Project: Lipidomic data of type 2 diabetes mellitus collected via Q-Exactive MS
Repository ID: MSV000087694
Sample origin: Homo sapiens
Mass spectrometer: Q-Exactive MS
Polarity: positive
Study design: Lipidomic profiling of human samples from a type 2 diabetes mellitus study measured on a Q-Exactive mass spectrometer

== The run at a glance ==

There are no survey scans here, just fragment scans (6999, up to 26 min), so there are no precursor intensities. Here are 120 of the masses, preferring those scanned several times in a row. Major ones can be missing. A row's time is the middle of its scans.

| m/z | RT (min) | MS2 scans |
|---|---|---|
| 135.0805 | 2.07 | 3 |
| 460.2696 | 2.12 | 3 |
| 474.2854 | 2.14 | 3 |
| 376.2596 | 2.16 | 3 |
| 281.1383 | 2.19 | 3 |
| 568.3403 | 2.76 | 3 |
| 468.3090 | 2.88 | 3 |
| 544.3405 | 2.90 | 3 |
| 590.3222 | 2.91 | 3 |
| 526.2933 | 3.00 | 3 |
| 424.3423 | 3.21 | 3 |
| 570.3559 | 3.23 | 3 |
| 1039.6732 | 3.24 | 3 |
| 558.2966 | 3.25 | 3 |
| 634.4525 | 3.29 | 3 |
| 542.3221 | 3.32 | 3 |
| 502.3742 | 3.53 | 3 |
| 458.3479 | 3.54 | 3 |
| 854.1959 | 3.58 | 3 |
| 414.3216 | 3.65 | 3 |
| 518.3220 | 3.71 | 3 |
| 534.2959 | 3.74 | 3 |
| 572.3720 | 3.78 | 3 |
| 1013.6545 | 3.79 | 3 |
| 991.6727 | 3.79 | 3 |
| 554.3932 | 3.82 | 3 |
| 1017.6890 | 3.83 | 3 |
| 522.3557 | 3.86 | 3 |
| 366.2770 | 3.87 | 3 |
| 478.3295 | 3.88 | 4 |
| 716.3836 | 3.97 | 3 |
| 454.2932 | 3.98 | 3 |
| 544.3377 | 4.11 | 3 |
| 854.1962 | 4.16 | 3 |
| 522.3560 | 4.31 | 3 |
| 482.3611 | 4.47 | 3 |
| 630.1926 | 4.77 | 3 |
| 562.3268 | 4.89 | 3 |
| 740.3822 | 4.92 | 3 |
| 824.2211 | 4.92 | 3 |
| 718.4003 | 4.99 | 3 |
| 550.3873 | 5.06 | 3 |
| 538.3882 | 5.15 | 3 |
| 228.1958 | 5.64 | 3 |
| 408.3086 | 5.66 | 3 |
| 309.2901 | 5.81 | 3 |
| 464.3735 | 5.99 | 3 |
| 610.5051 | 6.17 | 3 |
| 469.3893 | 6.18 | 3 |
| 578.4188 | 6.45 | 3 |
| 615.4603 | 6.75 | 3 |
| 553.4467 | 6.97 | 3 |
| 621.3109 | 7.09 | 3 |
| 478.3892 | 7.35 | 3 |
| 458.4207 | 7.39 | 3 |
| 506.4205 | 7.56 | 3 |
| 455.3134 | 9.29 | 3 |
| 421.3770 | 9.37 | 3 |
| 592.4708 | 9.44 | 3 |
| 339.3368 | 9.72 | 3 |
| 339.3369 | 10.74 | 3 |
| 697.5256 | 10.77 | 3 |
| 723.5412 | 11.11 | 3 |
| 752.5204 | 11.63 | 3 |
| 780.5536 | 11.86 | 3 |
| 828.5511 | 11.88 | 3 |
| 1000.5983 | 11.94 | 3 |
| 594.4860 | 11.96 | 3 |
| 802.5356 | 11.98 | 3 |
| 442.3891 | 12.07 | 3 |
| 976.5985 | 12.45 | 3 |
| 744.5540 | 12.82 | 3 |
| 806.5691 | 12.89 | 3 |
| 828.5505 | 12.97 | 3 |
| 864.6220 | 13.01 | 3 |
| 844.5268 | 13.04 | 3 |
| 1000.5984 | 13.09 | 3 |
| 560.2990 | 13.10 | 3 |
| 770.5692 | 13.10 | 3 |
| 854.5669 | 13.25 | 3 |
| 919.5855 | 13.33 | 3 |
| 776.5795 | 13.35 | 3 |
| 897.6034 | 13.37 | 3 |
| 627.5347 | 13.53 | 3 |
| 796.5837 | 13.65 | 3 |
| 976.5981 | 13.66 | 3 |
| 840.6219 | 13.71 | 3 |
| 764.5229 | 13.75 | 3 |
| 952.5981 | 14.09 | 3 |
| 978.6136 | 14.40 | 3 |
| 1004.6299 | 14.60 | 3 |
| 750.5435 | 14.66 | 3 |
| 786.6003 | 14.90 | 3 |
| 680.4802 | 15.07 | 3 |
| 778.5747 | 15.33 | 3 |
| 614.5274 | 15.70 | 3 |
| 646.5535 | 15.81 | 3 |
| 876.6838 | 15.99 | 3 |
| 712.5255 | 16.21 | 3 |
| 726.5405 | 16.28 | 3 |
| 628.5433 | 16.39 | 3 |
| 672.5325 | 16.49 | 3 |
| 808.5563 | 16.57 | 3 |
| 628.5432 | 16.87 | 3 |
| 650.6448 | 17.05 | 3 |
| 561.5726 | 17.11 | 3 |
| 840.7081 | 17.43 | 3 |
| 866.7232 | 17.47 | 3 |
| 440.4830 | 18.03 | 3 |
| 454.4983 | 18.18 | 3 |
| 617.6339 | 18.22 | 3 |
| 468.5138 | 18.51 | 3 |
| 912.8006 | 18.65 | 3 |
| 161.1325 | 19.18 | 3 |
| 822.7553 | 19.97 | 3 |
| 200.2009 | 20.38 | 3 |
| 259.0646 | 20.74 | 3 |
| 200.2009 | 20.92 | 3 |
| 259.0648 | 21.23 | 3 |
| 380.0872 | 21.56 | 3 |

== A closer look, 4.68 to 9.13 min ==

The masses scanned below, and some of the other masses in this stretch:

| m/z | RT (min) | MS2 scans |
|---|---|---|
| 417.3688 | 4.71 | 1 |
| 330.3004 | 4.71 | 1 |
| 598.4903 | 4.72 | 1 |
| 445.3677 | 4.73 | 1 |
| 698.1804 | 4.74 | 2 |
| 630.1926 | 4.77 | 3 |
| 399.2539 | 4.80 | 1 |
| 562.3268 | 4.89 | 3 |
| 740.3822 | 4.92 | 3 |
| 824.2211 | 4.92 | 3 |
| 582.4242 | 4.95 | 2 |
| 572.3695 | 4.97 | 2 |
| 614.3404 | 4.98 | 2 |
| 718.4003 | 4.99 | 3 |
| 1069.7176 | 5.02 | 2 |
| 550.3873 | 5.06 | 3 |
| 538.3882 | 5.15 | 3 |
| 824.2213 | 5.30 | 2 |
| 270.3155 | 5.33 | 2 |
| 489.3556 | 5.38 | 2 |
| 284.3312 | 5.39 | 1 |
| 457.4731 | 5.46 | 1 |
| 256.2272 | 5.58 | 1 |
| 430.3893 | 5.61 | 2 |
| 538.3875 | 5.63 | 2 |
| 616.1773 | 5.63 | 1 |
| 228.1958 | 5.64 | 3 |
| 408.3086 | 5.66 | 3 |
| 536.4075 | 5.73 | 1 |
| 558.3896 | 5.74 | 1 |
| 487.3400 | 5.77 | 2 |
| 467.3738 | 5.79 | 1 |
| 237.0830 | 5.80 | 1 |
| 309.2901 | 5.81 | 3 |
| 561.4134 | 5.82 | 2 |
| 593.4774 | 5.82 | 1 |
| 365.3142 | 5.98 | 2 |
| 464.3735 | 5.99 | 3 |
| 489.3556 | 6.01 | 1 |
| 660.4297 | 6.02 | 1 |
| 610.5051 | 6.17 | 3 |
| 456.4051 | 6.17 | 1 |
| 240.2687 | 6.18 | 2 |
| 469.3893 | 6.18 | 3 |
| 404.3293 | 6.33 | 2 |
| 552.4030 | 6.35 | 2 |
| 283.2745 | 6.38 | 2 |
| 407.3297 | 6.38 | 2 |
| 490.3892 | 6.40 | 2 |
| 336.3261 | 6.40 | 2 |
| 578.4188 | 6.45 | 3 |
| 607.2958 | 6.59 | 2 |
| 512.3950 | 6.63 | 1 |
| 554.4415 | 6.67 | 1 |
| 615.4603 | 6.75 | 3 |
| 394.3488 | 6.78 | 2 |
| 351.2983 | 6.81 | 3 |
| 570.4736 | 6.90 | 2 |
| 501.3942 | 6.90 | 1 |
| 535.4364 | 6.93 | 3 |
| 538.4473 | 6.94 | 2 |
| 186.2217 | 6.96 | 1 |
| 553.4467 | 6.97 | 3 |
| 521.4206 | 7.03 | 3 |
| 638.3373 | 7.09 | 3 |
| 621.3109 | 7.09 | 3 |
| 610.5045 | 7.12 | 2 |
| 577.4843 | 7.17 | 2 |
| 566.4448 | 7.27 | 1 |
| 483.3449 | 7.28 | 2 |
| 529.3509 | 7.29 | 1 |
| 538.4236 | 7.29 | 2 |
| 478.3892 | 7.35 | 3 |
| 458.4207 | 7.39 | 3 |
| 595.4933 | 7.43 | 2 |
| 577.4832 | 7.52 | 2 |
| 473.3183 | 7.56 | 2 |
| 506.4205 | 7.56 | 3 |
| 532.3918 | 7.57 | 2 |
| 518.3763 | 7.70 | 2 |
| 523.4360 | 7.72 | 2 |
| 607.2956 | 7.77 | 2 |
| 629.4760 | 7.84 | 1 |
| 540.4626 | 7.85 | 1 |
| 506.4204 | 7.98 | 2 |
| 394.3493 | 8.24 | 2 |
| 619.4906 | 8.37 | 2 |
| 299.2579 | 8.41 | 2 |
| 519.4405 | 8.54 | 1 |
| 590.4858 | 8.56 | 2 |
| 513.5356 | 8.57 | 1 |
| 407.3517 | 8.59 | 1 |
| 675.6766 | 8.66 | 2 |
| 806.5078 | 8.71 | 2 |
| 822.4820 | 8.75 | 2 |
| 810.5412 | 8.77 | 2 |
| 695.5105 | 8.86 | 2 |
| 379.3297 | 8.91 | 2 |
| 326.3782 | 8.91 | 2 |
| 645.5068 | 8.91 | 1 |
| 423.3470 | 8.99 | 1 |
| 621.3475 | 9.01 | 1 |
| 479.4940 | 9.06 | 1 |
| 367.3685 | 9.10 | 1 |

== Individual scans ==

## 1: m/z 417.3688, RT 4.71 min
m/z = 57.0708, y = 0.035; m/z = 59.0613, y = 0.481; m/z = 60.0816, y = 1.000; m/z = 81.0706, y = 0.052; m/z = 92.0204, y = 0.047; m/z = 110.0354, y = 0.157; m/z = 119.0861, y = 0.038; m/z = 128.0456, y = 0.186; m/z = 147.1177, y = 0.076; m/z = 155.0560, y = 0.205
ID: By mass alone: 147.1177 C11H15+, 110.0354 C4H4N3O+, 81.0706 C6H9+.

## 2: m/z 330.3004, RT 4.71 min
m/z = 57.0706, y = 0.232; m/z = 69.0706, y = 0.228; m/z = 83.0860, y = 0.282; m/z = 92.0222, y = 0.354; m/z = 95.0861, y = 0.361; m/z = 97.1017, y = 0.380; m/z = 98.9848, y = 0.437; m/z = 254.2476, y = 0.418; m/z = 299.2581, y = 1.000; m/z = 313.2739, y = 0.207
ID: Composition C19H40NO3+; not identified further. (p = 1.00).
Peaks: 57.0706 C4H9+; 69.0706 C5H9+; 83.0860 C6H11+; 95.0861 C7H11+; 97.1017 C7H13+; 299.2581 C18H35O3+ (CH5N lost); 313.2739 C19H37O3+ (NH3 lost)

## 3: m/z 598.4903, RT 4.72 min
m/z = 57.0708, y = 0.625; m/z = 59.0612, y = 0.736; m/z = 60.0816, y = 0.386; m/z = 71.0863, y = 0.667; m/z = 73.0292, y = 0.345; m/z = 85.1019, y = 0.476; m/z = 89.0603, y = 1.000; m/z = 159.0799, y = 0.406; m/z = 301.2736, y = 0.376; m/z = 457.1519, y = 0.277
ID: Best ion formula, uncertain: C31H68NO9+. (p = 0.78). Class: Organooxygen compounds.
Peaks: 57.0708 C4H9+; 71.0863 C5H11+; 73.0292 C3H5O2+; 85.1019 C6H13+

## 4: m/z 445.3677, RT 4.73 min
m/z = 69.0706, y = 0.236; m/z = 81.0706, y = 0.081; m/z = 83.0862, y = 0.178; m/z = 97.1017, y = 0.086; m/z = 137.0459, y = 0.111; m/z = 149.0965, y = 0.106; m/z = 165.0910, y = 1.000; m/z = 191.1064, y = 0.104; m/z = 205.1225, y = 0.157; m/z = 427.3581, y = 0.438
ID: Composition C29H49O3+; not identified further. (p = 1.00). Class: Prenol lipids.
Peaks: 69.0706 C5H9+; 81.0706 C6H9+; 83.0862 C6H11+; 97.1017 C7H13+; 149.0965 C10H13O+; 165.0910 C10H13O2+; 191.1064 C12H15O2+; 205.1225 C13H17O2+; 427.3581 C29H47O2+ (H2O lost)

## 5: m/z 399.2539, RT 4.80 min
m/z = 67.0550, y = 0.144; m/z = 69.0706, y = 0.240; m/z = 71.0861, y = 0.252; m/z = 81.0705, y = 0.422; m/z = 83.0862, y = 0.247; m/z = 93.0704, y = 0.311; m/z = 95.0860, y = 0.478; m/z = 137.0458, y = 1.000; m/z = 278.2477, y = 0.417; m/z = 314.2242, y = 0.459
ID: By mass alone: 137.0458 C5H5N4O+, 95.0860 C7H11+, 93.0704 C7H9+, 83.0862 C6H11+, 81.0705 C6H9+, 71.0861 C5H11+, 69.0706 C5H9+.

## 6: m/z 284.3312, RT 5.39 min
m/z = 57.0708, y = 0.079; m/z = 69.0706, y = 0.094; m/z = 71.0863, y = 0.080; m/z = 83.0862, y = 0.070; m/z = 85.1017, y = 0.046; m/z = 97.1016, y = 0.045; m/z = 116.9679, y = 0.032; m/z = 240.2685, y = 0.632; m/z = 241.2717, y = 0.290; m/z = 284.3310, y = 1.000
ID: Composition C19H42N+; not identified further. (p = 1.00).
Peaks: 57.0708 C4H9+; 69.0706 C5H9+; 71.0863 C5H11+; 83.0862 C6H11+; 85.1017 C6H13+; 97.1016 C7H13+; 240.2685 C16H34N+ (C3H8 lost); 284.3310 C19H42N+ precursor

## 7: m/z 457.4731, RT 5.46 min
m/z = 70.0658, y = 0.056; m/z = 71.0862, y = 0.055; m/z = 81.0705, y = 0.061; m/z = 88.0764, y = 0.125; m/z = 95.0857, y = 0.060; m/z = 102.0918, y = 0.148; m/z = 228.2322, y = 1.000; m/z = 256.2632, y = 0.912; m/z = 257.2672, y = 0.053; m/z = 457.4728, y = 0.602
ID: By mass alone: 102.0918 C5H12NO+, 95.0857 C7H11+, 88.0764 C4H10NO+, 81.0705 C6H9+, 71.0862 C5H11+, 70.0658 C4H8N+.

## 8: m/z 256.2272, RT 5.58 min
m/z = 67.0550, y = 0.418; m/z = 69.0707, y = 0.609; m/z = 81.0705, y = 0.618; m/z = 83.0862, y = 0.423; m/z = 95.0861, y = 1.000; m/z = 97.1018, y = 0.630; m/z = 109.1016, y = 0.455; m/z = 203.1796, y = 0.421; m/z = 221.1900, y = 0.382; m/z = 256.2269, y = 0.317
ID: Composition C15H30NO2+; not identified further. (p = 1.00).
Peaks: 67.0550 C5H7+; 69.0707 C5H9+; 81.0705 C6H9+; 83.0862 C6H11+; 95.0861 C7H11+; 97.1018 C7H13+; 109.1016 C8H13+; 203.1796 C15H23+ (2 H2O + NH3 lost); 221.1900 C15H25O+ (H2O + NH3 lost); 256.2269 C15H30NO2+ precursor

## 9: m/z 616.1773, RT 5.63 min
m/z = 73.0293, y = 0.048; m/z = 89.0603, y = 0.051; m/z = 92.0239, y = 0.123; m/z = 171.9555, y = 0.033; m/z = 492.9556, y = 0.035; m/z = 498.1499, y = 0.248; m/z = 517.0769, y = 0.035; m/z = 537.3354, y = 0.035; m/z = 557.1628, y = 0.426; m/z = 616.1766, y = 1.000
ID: By mass alone: 89.0603 C4H9O2+.

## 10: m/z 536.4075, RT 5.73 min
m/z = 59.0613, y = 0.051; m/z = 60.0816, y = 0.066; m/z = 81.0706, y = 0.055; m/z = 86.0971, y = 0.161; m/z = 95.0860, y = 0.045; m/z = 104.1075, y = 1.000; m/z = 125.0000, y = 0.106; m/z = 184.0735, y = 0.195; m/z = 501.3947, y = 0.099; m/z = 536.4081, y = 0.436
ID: Likely the lipid LPC O-20:1 (C28H58NO6P, [M+H]+). (p = 0.82).
Peaks: 60.0816 C3H10N+; 81.0706 C6H9+; 86.0971 C5H12N+; 95.0860 C7H11+; 104.1075 C5H14NO+; 125.0000 C2H6O4P+; 184.0735 C5H15NO4P+; 536.4081 C28H59NO6P+ precursor

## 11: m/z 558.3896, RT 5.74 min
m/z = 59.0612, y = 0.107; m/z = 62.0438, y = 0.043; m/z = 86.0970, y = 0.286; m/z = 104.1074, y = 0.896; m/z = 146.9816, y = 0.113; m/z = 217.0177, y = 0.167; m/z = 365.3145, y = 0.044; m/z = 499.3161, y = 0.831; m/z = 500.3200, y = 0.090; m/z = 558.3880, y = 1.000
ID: Appears at about the same time as scan 10, and the two masses fit one molecule, C28H58NO6P, as [M+H]+ there and [M+Na]+ here. That would make the ion C28H58NNaO6P+.
Peaks: 86.0970 C5H12N+; 104.1074 C5H14NO+; 146.9816 C2H5NaO4P+; 499.3161 C25H49NaO6P+ (C3H9N lost); 558.3880 C28H58NNaO6P+ precursor

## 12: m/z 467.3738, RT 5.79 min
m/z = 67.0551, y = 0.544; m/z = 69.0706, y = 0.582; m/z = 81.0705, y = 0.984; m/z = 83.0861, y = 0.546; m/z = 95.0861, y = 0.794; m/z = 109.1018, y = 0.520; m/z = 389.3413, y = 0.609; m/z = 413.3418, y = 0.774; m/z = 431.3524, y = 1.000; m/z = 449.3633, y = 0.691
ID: Composition C28H51O5+; not identified further. (p = 0.91).
Peaks: 67.0551 C5H7+; 69.0706 C5H9+; 81.0705 C6H9+; 83.0861 C6H11+; 95.0861 C7H11+; 109.1018 C8H13+; 413.3418 C28H45O2+ (3 H2O lost); 431.3524 C28H47O3+ (2 H2O lost); 449.3633 C28H49O4+ (H2O lost)

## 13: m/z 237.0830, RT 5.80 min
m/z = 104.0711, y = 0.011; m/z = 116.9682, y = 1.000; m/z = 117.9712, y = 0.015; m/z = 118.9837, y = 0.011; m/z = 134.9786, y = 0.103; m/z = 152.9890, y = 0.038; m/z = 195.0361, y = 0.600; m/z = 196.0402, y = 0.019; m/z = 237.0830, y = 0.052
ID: Likely inorganic or metal-containing ion. (p = 0.93)

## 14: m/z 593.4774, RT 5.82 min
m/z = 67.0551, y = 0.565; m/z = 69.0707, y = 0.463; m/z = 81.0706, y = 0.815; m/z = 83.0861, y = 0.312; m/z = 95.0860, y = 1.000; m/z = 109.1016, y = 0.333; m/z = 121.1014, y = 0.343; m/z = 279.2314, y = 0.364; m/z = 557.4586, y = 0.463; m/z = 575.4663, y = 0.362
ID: Best ion formula, uncertain: C36H65O6+. (p = 0.76).
Peaks: 67.0551 C5H7+; 69.0707 C5H9+; 81.0706 C6H9+; 83.0861 C6H11+; 95.0860 C7H11+; 109.1016 C8H13+; 121.1014 C9H13+; 557.4586 C36H61O4+ (2 H2O lost)

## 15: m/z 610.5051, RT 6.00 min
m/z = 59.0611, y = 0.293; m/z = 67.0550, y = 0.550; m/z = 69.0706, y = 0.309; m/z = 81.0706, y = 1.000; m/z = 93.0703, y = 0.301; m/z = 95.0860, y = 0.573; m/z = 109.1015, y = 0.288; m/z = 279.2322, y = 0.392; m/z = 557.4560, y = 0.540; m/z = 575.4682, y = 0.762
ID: Composition C36H68NO6+; not identified further. (p = 0.91).
Peaks: 67.0550 C5H7+; 69.0706 C5H9+; 81.0706 C6H9+; 93.0703 C7H9+; 95.0860 C7H11+; 109.1015 C8H13+; 279.2322 C18H31O2+; 575.4682 C36H63O5+ (H2O + NH3 lost)

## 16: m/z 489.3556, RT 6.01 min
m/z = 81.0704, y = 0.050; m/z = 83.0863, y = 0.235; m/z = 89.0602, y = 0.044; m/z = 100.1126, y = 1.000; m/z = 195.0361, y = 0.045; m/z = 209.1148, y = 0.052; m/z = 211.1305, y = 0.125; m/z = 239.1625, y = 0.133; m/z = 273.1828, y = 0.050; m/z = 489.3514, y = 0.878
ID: By mass alone: 100.1126 C6H14N+, 83.0863 C6H11+, 81.0704 C6H9+.

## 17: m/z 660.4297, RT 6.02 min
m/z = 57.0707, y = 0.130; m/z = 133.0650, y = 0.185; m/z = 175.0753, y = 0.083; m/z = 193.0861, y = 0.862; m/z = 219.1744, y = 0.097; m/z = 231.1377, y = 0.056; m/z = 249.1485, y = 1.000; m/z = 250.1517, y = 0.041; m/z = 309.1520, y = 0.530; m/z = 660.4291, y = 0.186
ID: Composition C38H62NO6S+; not identified further. (p = 0.91). Class: Benzene and substituted derivatives.
Peaks: 57.0707 C4H9+; 133.0650 C9H9O+; 175.0753 C11H11O2+; 193.0861 C11H13O3+; 219.1744 C15H23O+; 249.1485 C15H21O3+; 660.4291 C38H62NO6S+ precursor

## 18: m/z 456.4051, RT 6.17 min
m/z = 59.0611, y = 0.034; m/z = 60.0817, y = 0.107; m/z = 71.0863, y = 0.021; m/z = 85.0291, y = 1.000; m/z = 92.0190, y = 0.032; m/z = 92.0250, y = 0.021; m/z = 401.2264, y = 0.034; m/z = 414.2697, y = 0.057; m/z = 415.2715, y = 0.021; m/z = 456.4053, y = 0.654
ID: Composition C27H54NO4+; not identified further. (p = 1.00). Class: Fatty Acyls.
Peaks: 60.0817 C3H10N+; 85.0291 C4H5O2+; 456.4053 C27H54NO4+ precursor

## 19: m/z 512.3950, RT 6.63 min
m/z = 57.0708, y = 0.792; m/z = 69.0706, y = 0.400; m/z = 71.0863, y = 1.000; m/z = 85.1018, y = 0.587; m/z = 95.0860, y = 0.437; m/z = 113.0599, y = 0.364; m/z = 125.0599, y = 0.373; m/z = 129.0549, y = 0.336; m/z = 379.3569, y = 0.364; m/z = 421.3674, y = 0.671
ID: Best ion formula, uncertain: C29H54NO6+. (p = 0.53).
Peaks: 57.0708 C4H9+; 69.0706 C5H9+; 71.0863 C5H11+; 85.1018 C6H13+; 95.0860 C7H11+; 113.0599 C6H9O2+; 125.0599 C7H9O2+; 129.0549 C6H9O3+

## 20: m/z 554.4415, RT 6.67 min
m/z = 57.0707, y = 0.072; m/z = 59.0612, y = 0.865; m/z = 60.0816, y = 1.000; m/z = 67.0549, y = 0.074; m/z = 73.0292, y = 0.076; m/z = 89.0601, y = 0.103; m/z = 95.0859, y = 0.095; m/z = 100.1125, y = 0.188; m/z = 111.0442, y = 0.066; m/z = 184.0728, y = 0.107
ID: By mass alone: 111.0442 C6H7O2+, 100.1125 C6H14N+, 95.0859 C7H11+, 89.0601 C4H9O2+, 73.0292 C3H5O2+, 67.0549 C5H7+.

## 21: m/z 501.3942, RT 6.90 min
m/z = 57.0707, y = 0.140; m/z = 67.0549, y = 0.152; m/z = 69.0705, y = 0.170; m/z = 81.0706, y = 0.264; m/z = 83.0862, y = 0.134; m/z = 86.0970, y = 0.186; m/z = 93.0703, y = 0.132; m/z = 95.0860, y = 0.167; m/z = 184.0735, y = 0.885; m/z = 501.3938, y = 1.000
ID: By mass alone: 95.0860 C7H11+, 93.0703 C7H9+, 86.0970 C5H12N+, 83.0862 C6H11+, 81.0706 C6H9+, 69.0705 C5H9+, 67.0549 C5H7+.

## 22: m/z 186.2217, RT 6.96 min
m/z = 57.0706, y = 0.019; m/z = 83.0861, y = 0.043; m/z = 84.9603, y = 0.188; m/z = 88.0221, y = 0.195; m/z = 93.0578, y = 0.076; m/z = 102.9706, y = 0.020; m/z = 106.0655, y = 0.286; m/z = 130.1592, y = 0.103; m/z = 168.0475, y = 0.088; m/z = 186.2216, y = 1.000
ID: Best ion formula, uncertain: C12H28N+. This spectrum alone may not be enough to confirm it.

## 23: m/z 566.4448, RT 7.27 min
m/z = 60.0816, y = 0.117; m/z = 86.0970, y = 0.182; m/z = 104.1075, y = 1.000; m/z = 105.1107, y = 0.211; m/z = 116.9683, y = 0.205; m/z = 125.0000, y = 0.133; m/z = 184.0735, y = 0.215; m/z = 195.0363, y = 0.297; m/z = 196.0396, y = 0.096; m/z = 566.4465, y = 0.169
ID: By mass alone: 104.1075 C5H14NO+, 86.0970 C5H12N+.

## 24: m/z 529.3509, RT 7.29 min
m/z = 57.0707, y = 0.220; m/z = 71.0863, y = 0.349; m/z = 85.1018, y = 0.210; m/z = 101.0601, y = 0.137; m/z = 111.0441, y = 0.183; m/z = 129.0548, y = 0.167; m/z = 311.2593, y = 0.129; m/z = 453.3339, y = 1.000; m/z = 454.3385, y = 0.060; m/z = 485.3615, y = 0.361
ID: Neutral losses: CO2 to 485.3615. By mass alone: 129.0548 C6H9O3+, 111.0441 C6H7O2+, 101.0601 C5H9O2+, 85.1018 C6H13+, 71.0863 C5H11+.

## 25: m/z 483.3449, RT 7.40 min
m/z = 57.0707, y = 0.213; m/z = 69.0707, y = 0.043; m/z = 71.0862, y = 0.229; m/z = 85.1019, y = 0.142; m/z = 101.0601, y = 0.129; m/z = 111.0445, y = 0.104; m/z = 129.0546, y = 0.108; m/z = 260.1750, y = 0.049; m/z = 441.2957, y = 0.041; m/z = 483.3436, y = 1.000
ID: Composition C29H48NaO4+; not identified further. This ion alone may not settle the call. (p = 0.94).
Peaks: 57.0707 C4H9+; 69.0707 C5H9+; 71.0862 C5H11+; 85.1019 C6H13+; 101.0601 C5H9O2+; 111.0445 C6H7O2+; 129.0546 C6H9O3+; 483.3436 C29H48NaO4+ precursor

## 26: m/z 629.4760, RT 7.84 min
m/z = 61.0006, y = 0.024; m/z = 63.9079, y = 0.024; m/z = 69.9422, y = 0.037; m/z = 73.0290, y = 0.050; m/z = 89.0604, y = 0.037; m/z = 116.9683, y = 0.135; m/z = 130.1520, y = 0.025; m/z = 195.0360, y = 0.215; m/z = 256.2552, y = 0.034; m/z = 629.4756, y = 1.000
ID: Best ion formula, uncertain: C37H66NaO6+. This ion alone may not settle the call.

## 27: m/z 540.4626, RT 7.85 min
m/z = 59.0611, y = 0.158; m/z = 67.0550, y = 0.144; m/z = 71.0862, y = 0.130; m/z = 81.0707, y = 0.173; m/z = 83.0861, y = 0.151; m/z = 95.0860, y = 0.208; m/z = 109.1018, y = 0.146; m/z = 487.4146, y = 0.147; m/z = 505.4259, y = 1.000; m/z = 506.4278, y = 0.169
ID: Best ion formula, uncertain: C32H62NO5+. (p = 0.50).
Peaks: 67.0550 C5H7+; 71.0862 C5H11+; 81.0707 C6H9+; 83.0861 C6H11+; 95.0860 C7H11+; 109.1018 C8H13+; 505.4259 C32H57O4+ (H2O + NH3 lost)

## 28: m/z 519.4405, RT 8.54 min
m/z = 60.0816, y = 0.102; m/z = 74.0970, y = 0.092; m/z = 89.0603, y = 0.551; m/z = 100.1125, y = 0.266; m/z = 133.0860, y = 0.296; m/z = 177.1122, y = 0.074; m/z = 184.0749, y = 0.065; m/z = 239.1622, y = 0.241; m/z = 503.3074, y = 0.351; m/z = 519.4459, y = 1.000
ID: By mass alone: 133.0860 C6H13O3+, 100.1125 C6H14N+, 89.0603 C4H9O2+, 74.0970 C4H12N+.

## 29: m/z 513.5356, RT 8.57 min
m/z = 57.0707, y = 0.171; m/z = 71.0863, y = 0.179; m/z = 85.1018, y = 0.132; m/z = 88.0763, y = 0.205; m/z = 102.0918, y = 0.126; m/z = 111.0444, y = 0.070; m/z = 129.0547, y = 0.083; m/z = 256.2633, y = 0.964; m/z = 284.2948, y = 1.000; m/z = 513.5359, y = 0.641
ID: By mass alone: 129.0547 C6H9O3+, 111.0444 C6H7O2+, 102.0918 C5H12NO+, 88.0763 C4H10NO+, 85.1018 C6H13+, 71.0863 C5H11+.

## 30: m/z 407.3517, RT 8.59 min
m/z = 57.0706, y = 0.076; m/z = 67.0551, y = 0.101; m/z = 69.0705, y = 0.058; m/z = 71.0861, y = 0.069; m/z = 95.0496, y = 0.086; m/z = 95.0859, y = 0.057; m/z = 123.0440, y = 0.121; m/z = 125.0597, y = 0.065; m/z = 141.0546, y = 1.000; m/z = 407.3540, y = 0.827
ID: Likely formula C26H46O3 ([M+H]+, ion C26H47O3+). (p = 0.83).
Peaks: 57.0706 C4H9+; 67.0551 C5H7+; 69.0705 C5H9+; 71.0861 C5H11+; 95.0496 C6H7O+; 95.0859 C7H11+; 123.0440 C7H7O2+; 125.0597 C7H9O2+; 141.0546 C7H9O3+; 407.3540 C26H47O3+ precursor
Chance of each structure for C26H46O3 [M+H]+: 2-heptadecyl-4-hydroxy-2,3,4,6,7,8-hexahydrochromen-5-one, CCCCCCCCCCCCCCCCCC1CC(O)C2=C(CCCC2=O)O1: 0.11; CC(C)CCCC(C)CCCC(C)CCCC1(C)CCC2=C(CCC(O)C2=O)O1 (in silico): 0.07; 3-henicos-1-enyloxane-2,6-dione, CCCCCCCCCCCCCCCCCCCC=CC1CCC(=O)OC1=O: 0.03; none of these: 0.79

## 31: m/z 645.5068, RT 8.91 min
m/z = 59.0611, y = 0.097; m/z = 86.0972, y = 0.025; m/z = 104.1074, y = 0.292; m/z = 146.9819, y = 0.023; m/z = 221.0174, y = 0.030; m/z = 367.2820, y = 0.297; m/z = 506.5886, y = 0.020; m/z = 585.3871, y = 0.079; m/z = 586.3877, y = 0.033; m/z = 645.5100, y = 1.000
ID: By mass alone: 104.1074 C5H14NO+, 86.0972 C5H12N+, 59.0611 C2H7N2+.

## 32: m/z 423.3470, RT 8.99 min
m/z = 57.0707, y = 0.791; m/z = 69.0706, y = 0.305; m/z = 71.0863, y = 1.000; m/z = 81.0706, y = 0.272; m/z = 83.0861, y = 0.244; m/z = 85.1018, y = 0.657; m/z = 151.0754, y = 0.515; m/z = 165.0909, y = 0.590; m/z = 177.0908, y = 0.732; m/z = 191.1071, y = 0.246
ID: Likely formula C26H46O4 ([M+H]+, ion C26H47O4+). (p = 0.82).
Peaks: 57.0707 C4H9+; 69.0706 C5H9+; 71.0863 C5H11+; 81.0706 C6H9+; 83.0861 C6H11+; 85.1018 C6H13+; 151.0754 C9H11O2+; 165.0909 C10H13O2+; 177.0908 C11H13O2+; 191.1071 C12H15O2+

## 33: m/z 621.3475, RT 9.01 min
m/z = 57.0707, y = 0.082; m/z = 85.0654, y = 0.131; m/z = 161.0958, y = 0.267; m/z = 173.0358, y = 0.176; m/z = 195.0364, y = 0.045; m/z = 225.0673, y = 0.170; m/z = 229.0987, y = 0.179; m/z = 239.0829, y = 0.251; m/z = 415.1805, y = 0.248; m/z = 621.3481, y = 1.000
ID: By mass alone: 85.0654 C5H9O+.

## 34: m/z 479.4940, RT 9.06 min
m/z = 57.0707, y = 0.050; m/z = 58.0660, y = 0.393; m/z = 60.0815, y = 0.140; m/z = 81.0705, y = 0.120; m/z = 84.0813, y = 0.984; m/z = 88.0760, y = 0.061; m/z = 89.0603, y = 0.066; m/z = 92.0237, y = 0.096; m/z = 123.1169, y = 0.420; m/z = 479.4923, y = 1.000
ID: By mass alone: 123.1169 C9H15+, 89.0603 C4H9O2+, 88.0760 C4H10NO+, 84.0813 C5H10N+, 81.0705 C6H9+, 60.0815 C3H10N+.

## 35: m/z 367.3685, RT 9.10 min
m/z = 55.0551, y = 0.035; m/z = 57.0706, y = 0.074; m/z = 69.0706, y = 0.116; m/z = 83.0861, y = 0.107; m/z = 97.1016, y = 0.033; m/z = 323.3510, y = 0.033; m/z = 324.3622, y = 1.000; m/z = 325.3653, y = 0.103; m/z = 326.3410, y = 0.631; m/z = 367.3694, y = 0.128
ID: Composition C23H47N2O+; not identified further.

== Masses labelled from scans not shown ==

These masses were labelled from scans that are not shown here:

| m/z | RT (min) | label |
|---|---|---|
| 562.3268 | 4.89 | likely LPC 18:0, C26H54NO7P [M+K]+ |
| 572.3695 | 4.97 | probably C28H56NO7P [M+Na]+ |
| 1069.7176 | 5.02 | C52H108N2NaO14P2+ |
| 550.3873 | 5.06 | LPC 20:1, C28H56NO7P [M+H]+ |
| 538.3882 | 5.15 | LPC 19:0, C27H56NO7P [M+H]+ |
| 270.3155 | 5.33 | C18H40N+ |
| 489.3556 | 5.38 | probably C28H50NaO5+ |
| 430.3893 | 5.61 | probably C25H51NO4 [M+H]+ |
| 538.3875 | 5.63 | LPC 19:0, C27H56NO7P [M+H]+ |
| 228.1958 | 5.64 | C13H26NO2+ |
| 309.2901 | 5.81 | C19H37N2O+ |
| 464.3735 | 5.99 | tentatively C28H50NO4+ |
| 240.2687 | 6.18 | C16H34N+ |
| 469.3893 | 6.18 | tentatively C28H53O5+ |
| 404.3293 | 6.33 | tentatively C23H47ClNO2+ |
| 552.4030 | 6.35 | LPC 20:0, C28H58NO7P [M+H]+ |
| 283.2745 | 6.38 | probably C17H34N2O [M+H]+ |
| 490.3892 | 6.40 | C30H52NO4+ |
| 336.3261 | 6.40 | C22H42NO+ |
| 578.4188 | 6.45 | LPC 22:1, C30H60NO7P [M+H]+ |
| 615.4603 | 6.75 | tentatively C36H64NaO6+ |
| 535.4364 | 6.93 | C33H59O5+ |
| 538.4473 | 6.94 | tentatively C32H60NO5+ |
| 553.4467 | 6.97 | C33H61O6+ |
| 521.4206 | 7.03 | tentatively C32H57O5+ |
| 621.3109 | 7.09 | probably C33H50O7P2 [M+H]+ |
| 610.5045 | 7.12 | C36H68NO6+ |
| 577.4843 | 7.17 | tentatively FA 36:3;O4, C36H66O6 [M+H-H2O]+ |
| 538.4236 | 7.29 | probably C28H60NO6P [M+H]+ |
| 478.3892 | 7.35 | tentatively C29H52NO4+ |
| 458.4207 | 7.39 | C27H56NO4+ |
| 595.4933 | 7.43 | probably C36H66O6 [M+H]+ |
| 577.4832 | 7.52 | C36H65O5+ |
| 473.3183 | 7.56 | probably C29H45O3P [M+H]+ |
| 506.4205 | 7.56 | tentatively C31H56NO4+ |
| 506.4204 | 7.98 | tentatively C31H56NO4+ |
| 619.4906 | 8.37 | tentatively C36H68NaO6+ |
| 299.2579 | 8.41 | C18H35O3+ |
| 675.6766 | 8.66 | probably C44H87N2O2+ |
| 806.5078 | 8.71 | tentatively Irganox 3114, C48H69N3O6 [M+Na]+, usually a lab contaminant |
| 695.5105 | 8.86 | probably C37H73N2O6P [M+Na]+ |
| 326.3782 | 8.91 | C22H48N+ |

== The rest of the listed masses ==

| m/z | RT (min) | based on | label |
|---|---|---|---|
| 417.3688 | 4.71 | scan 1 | no label |
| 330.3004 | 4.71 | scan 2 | C19H40NO3+ |
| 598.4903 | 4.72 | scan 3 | tentatively C31H68NO9+ |
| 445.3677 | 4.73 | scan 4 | C29H49O3+ |
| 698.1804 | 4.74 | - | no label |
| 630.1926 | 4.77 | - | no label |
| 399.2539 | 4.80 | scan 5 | no label |
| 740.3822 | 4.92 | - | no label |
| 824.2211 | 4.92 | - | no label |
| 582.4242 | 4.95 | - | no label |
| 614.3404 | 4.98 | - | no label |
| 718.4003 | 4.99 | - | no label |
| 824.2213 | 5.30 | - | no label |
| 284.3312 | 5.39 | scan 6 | C19H42N+ |
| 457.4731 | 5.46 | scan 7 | no label |
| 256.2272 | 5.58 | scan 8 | C15H30NO2+ |
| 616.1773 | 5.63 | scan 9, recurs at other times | no label (perhaps background, or a peak's tail) |
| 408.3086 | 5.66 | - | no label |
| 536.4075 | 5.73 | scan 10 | likely LPC O-20:1, C28H58NO6P [M+H]+ |
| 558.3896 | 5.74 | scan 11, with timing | probably [M+Na]+ of the molecule that gives 536.4075 (likely LPC O-20:1) |
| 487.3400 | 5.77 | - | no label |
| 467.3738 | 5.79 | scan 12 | C28H51O5+ |
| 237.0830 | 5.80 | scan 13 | probably an inorganic or metal-containing ion |
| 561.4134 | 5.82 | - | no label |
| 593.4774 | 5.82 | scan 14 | tentatively C36H65O6+ |
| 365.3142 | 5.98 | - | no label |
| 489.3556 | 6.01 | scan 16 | no label |
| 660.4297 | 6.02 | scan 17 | C38H62NO6S+ |
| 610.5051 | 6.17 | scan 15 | C36H68NO6+ |
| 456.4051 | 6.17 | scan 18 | C27H54NO4+ |
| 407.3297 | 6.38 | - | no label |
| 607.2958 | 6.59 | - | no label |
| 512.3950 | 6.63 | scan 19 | tentatively C29H54NO6+ |
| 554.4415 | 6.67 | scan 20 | no label |
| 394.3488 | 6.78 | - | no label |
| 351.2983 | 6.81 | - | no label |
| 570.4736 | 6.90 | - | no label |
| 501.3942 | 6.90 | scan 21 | no label |
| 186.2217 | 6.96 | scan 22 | tentatively C12H28N+ |
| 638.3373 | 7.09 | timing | probably [M+NH4]+ of the molecule that gives 621.3109 (C33H50O7P2) |
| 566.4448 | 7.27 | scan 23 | no label |
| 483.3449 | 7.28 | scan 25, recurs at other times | probably C29H48NaO4+ (perhaps background, or a peak's tail) |
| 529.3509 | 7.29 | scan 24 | no label |
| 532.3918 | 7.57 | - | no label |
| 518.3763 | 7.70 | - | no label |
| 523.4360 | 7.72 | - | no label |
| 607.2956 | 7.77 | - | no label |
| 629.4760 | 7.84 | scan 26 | tentatively C37H66NaO6+ |
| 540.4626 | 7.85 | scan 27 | tentatively C32H62NO5+ |
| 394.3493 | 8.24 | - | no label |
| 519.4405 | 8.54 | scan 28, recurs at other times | no label (perhaps background, or a peak's tail) |
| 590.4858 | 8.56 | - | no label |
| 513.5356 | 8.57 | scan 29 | no label |
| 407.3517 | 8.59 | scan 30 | probably C26H46O3 [M+H]+ |
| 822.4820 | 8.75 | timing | probably [M+K]+ of the molecule that gives 806.5078 (tentatively Irganox 3114), usually a lab contaminant |
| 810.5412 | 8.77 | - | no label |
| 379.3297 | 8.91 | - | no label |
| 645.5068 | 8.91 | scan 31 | no label |
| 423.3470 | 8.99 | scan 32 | probably C26H46O4 [M+H]+ |
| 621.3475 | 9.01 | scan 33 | no label |
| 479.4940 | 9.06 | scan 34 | no label |
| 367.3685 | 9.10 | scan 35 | probably C23H47N2O+ |

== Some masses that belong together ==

- At 5.73 min, 2 masses probably come from one molecule, likely LPC O-20:1 (C28H58NO6P): 536.4075 [M+H]+ and 558.3896 [M+Na]+.
- At 7.09 min, 2 masses probably come from one molecule, C33H50O7P2: 621.3109 [M+H]+ and 638.3373 [M+NH4]+.
- At 8.71 min, 2 masses probably come from one molecule, tentatively Irganox 3114 (C48H69N3O6), usually a lab contaminant: 806.5078 [M+Na]+ and 822.4820 [M+K]+.